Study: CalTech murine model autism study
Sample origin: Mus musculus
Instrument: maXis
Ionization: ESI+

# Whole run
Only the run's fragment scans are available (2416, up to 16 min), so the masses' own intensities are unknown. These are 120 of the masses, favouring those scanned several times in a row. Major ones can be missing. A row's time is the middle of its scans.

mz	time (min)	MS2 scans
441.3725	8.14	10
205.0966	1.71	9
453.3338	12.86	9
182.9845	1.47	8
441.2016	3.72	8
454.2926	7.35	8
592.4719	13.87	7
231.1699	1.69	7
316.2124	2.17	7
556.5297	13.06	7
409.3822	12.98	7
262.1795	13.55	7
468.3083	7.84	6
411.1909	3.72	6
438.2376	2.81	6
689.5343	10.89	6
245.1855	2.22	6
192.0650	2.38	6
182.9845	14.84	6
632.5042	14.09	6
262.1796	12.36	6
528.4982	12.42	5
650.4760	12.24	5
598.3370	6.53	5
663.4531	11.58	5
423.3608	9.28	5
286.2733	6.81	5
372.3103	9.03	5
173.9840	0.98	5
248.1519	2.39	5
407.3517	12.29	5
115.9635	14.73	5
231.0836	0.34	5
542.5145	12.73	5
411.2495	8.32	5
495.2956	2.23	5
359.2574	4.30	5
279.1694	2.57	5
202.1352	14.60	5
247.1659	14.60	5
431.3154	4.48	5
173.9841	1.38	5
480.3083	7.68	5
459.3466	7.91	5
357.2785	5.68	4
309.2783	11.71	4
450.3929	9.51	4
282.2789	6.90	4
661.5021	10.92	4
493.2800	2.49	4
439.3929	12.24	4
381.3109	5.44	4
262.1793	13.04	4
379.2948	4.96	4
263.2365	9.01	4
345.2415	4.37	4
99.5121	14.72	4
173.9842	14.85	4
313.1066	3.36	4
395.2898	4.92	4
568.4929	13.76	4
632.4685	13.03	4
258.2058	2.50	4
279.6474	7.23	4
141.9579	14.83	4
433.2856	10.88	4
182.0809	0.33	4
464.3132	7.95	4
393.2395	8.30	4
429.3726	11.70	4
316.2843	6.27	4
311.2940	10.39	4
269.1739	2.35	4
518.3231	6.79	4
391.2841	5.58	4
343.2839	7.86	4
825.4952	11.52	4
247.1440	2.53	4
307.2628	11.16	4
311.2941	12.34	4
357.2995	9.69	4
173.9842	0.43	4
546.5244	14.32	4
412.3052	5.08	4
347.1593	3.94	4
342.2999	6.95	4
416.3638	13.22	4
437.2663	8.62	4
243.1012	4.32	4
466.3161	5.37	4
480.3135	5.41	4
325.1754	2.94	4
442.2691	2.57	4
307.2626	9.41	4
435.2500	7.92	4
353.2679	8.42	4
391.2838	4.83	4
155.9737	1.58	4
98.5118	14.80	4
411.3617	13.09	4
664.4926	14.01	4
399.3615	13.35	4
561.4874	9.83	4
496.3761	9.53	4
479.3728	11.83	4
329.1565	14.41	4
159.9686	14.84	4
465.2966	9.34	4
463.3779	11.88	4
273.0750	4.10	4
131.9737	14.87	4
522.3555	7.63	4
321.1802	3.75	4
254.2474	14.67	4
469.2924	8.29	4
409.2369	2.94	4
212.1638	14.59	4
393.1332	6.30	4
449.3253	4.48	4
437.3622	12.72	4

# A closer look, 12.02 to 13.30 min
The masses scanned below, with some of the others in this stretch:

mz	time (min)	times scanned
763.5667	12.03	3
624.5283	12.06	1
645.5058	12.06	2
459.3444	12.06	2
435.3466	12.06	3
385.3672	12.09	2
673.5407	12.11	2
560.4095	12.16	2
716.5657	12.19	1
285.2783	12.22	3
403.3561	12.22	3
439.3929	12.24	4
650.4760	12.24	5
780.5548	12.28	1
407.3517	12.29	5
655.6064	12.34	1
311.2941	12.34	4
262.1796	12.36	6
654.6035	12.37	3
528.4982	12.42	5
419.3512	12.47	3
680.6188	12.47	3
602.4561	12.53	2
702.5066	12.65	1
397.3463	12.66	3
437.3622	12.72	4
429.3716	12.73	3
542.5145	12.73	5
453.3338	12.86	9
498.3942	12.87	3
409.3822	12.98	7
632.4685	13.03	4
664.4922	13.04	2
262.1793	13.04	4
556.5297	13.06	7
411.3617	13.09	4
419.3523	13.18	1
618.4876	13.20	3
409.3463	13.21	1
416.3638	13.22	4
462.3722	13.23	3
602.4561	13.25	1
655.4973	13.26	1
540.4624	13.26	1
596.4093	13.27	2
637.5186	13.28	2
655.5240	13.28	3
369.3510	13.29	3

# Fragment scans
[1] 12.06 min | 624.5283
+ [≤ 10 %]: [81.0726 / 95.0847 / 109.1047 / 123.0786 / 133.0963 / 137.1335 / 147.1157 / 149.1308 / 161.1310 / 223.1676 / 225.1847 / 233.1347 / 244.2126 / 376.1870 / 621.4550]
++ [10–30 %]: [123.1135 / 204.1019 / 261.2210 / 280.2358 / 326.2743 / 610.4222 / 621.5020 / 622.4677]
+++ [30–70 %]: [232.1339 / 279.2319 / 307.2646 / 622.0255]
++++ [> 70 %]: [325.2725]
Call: By mass alone: 133.0963 C5H13N2O2+, 95.0847 C7H11+. No confident formula. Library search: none.

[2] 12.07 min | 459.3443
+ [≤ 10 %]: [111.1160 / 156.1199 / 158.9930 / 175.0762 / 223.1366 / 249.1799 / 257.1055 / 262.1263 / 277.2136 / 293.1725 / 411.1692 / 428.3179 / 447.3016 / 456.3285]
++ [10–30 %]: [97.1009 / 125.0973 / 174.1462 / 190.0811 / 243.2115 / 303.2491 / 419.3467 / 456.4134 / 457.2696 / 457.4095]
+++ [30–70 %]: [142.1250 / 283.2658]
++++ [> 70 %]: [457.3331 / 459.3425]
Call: By mass alone: 111.1160 C8H15+, 97.1009 C7H13+. No confident formula. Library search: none.

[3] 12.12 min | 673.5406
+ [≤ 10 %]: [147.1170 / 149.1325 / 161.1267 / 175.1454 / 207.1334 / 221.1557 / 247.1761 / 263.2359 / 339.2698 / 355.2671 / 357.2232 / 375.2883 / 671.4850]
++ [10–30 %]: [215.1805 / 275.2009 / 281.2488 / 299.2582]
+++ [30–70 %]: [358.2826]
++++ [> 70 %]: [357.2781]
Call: [M+H]+ of C42H72O6; a weak lead is CCCCCCCCC=CCCCCCCCC(=O)OC1CCC2(C)C(C1)CC(O)C1C2CC(O)C2(C)C(C(C)CCC(=O)O)CCC12 or something close to it. A better scan would help confirm this. (p = 0.69)

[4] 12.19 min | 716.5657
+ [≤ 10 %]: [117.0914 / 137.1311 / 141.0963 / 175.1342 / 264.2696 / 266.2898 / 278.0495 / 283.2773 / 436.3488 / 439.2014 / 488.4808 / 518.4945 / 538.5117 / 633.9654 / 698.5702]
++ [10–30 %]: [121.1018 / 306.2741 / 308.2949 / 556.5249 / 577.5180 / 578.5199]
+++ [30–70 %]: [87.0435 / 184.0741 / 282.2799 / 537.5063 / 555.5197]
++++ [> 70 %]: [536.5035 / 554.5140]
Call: Neutral losses: C6H10O5 to 554.5140, C6H12O6 to 536.5035. By mass alone: 117.0914 C6H13O2+, 87.0435 C4H7O2+. No confident formula. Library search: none.

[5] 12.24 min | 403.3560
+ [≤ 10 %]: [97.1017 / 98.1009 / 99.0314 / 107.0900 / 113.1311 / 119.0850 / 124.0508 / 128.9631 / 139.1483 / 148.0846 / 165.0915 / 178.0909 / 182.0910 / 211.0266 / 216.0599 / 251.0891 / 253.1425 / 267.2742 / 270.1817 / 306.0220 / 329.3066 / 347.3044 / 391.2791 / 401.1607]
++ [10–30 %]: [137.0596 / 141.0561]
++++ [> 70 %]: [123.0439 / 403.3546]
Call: Assigned product ions: 165.0915 C10H13O2+, 139.1483 C10H19+, 137.0596 C8H9O2+, 123.0439 C7H7O2+, 119.0850 C9H11+, 97.1017 C7H13+. Likely formula C27H46O2 ([M+H]+, ion C27H47O2+). (p = 0.90)

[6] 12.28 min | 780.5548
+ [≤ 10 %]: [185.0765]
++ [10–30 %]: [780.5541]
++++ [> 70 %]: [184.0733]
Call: Fragments are those of a phosphatidylcholine. Mass fits PC 36:5, C44H78NO8P, as [M+H]+.

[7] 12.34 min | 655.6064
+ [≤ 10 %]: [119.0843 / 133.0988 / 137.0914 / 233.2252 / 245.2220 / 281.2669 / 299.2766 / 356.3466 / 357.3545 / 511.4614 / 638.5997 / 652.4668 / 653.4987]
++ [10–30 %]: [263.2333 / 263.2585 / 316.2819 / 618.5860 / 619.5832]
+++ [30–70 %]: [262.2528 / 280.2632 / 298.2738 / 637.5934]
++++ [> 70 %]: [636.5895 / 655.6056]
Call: Neutral losses: 2 H2O to 619.5832. A weak lead: Cer 40:1;O4, C40H79NO5, [M+H]+. What was isolated is the M+1 isotope of that ion. (p = 0.51)

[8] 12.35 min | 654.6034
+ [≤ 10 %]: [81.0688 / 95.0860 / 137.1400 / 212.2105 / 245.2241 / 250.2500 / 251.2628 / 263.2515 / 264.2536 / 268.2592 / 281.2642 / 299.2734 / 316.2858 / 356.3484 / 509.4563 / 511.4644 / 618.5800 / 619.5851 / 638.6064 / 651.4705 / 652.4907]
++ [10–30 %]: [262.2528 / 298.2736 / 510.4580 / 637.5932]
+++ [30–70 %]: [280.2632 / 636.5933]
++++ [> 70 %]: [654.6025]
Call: Assigned ions: 636.5933 C40H78NO4+, 298.2736 C18H36NO2+, 280.2632 C18H34NO+, 262.2528 C18H32N+. Likely formula C40H79NO5 ([M+H]+, ion C40H80NO5+). (p = 0.98)

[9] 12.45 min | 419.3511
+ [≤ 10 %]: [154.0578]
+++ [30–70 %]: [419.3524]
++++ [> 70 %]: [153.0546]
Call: Ion formula probably C27H47O3+. This ion alone may not settle the call. (p = 0.79)

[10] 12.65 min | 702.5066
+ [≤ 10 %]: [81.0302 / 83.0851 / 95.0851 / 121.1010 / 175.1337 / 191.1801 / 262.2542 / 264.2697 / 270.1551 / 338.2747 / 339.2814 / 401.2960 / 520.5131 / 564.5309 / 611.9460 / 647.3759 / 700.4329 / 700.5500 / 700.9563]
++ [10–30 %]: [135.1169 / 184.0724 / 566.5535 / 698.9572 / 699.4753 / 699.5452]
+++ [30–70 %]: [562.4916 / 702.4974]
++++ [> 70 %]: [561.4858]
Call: Assigned ions: 561.4858 C36H65O4+, 184.0724 C5H15NO4P+, 135.1169 C10H15+, 95.0851 C7H11+. Composition C38H73NO8P+; not identified further. (p = 0.97) Class: Glycerophospholipids.

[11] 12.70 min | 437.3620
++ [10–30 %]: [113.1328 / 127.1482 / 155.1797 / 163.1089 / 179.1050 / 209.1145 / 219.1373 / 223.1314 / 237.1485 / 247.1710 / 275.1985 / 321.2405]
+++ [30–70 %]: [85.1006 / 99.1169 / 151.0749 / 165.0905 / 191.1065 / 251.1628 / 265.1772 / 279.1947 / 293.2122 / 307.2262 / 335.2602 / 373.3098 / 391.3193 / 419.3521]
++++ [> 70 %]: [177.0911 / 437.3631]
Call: Peaks explained: 391.3193 C25H43O3+, 373.3098 C25H41O2+, 177.0911 C11H13O2+, 165.0905 C10H13O2+, 151.0749 C9H11O2+, 85.1006 C6H13+. Ion formula probably C27H49O4+. (p = 0.63)

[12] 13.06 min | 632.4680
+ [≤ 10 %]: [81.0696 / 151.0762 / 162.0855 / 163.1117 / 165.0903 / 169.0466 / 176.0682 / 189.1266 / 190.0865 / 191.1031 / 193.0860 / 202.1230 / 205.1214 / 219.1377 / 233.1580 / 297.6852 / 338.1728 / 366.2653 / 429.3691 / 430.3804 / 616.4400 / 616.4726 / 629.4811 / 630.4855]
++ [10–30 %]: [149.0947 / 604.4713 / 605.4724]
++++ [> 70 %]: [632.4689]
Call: Neutral losses: CO to 604.4713. By mass alone: 163.1117 C11H15O+, 81.0696 C6H9+. No confident formula. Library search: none.

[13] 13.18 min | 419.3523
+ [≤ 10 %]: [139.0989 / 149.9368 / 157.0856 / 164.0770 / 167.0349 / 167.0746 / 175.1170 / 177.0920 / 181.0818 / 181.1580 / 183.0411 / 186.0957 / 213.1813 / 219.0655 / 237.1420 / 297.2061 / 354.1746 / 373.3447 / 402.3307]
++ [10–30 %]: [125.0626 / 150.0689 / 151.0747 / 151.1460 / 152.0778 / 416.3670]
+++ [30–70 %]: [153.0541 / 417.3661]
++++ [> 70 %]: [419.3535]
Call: By mass alone: 157.0856 C8H13O3+, 153.0541 C8H9O3+. No confident formula. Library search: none.

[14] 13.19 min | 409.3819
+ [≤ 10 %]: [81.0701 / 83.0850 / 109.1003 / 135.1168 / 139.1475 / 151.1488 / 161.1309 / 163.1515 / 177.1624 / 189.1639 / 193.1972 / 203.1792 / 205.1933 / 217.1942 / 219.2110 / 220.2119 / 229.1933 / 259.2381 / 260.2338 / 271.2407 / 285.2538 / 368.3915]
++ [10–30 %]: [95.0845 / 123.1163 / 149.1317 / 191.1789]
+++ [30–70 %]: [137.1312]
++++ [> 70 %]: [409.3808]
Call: Peaks explained: 149.1317 C11H17+, 137.1312 C10H17+, 123.1163 C9H15+, 95.0845 C7H11+. Composition C30H49+; not identified further. (p = 0.99).
Structure candidates, most likely first:
C=C(C)C1CCC2(C)CCC3(C)C(CCC4C5(C)CCC(=C(C)C)C5CCC43C)C12 as [M+H]+, p=0.13
3-Epilupeol, C=C(C)C1CCC2(C)CCC3(C)C(CCC4C5(C)CCC(O)C(C)(C)C5CCC43C)C12 as [M+H-H2O]+, p=0.06
none of these, p=0.81

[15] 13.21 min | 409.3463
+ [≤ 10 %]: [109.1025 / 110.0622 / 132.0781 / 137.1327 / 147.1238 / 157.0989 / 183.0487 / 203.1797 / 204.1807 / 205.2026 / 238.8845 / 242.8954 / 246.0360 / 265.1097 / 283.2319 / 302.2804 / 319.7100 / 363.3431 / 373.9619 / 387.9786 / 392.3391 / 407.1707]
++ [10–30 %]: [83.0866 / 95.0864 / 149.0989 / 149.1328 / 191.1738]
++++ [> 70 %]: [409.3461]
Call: By mass alone: 149.1328 C11H17+, 147.1238 C5H15N4O+, 137.1327 C10H17+. No confident formula. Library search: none.

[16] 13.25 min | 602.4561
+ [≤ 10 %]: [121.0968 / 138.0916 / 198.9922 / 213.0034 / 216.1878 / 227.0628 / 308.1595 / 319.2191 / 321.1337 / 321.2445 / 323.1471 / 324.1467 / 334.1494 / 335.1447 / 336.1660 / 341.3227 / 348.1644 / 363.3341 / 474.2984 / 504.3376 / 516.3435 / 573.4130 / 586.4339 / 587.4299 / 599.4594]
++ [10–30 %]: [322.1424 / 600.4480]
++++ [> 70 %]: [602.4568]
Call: By mass alone: 138.0916 C8H12NO+, 121.0968 C4H13N2O2+. No confident formula. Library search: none.

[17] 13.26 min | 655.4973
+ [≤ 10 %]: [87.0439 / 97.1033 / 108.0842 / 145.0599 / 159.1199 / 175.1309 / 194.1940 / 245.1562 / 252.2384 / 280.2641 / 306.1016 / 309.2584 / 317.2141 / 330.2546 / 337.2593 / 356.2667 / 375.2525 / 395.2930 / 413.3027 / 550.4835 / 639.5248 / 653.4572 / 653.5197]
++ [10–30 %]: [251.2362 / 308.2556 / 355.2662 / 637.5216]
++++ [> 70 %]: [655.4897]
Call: By mass alone: 145.0599 C5H9N2O3+, 87.0439 C4H7O2+. No confident formula. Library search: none.

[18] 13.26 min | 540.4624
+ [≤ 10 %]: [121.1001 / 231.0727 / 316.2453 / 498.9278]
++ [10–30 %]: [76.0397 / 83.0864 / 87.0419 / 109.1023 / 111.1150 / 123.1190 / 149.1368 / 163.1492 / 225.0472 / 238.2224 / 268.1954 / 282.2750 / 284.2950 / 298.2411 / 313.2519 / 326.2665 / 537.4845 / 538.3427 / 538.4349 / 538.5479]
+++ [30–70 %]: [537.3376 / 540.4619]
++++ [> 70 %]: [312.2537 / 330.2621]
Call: By mass alone: 76.0397 C2H6NO2+. No confident formula. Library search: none.

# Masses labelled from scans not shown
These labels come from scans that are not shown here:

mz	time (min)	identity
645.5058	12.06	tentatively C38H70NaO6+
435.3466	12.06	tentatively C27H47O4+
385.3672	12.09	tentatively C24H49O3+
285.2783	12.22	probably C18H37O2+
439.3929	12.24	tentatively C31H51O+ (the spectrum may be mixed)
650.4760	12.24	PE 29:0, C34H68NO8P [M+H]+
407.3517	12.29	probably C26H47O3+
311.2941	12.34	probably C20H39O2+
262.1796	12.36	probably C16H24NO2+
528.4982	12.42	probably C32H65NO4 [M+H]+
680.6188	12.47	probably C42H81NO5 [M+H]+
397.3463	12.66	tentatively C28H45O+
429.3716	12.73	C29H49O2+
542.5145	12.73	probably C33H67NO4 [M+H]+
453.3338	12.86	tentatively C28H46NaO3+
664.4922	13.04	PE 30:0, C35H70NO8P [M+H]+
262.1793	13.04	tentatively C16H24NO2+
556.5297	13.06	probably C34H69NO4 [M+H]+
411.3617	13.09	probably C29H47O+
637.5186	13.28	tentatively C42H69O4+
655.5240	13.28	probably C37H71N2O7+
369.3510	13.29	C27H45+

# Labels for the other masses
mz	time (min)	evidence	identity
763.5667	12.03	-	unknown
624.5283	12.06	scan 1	unknown
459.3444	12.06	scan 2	unknown
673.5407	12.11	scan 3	tentatively CCCCCCCCC=CCCCCCCCC(=O)OC1CCC2(C)C(C1)CC(O)C1C2CC(O)C2(C)C(C(C)CCC(=O)O)CCC12 or an isomer, C42H72O6 [M+H]+
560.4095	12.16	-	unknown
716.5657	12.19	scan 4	unknown
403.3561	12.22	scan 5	probably C27H46O2 [M+H]+
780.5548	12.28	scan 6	PC 36:5, C44H78NO8P [M+H]+
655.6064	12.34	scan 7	perhaps an isotope peak of C40H80NO5+
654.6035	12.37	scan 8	probably C40H79NO5 [M+H]+
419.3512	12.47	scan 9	tentatively C27H47O3+
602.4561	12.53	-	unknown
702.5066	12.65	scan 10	C38H73NO8P+
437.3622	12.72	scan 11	tentatively C27H49O4+
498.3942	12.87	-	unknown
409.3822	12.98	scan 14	C30H49+
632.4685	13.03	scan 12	unknown
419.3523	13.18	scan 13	unknown
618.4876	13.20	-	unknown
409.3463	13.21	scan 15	unknown
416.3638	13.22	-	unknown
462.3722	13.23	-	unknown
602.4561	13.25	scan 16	unknown
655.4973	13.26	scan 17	unknown
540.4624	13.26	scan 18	unknown
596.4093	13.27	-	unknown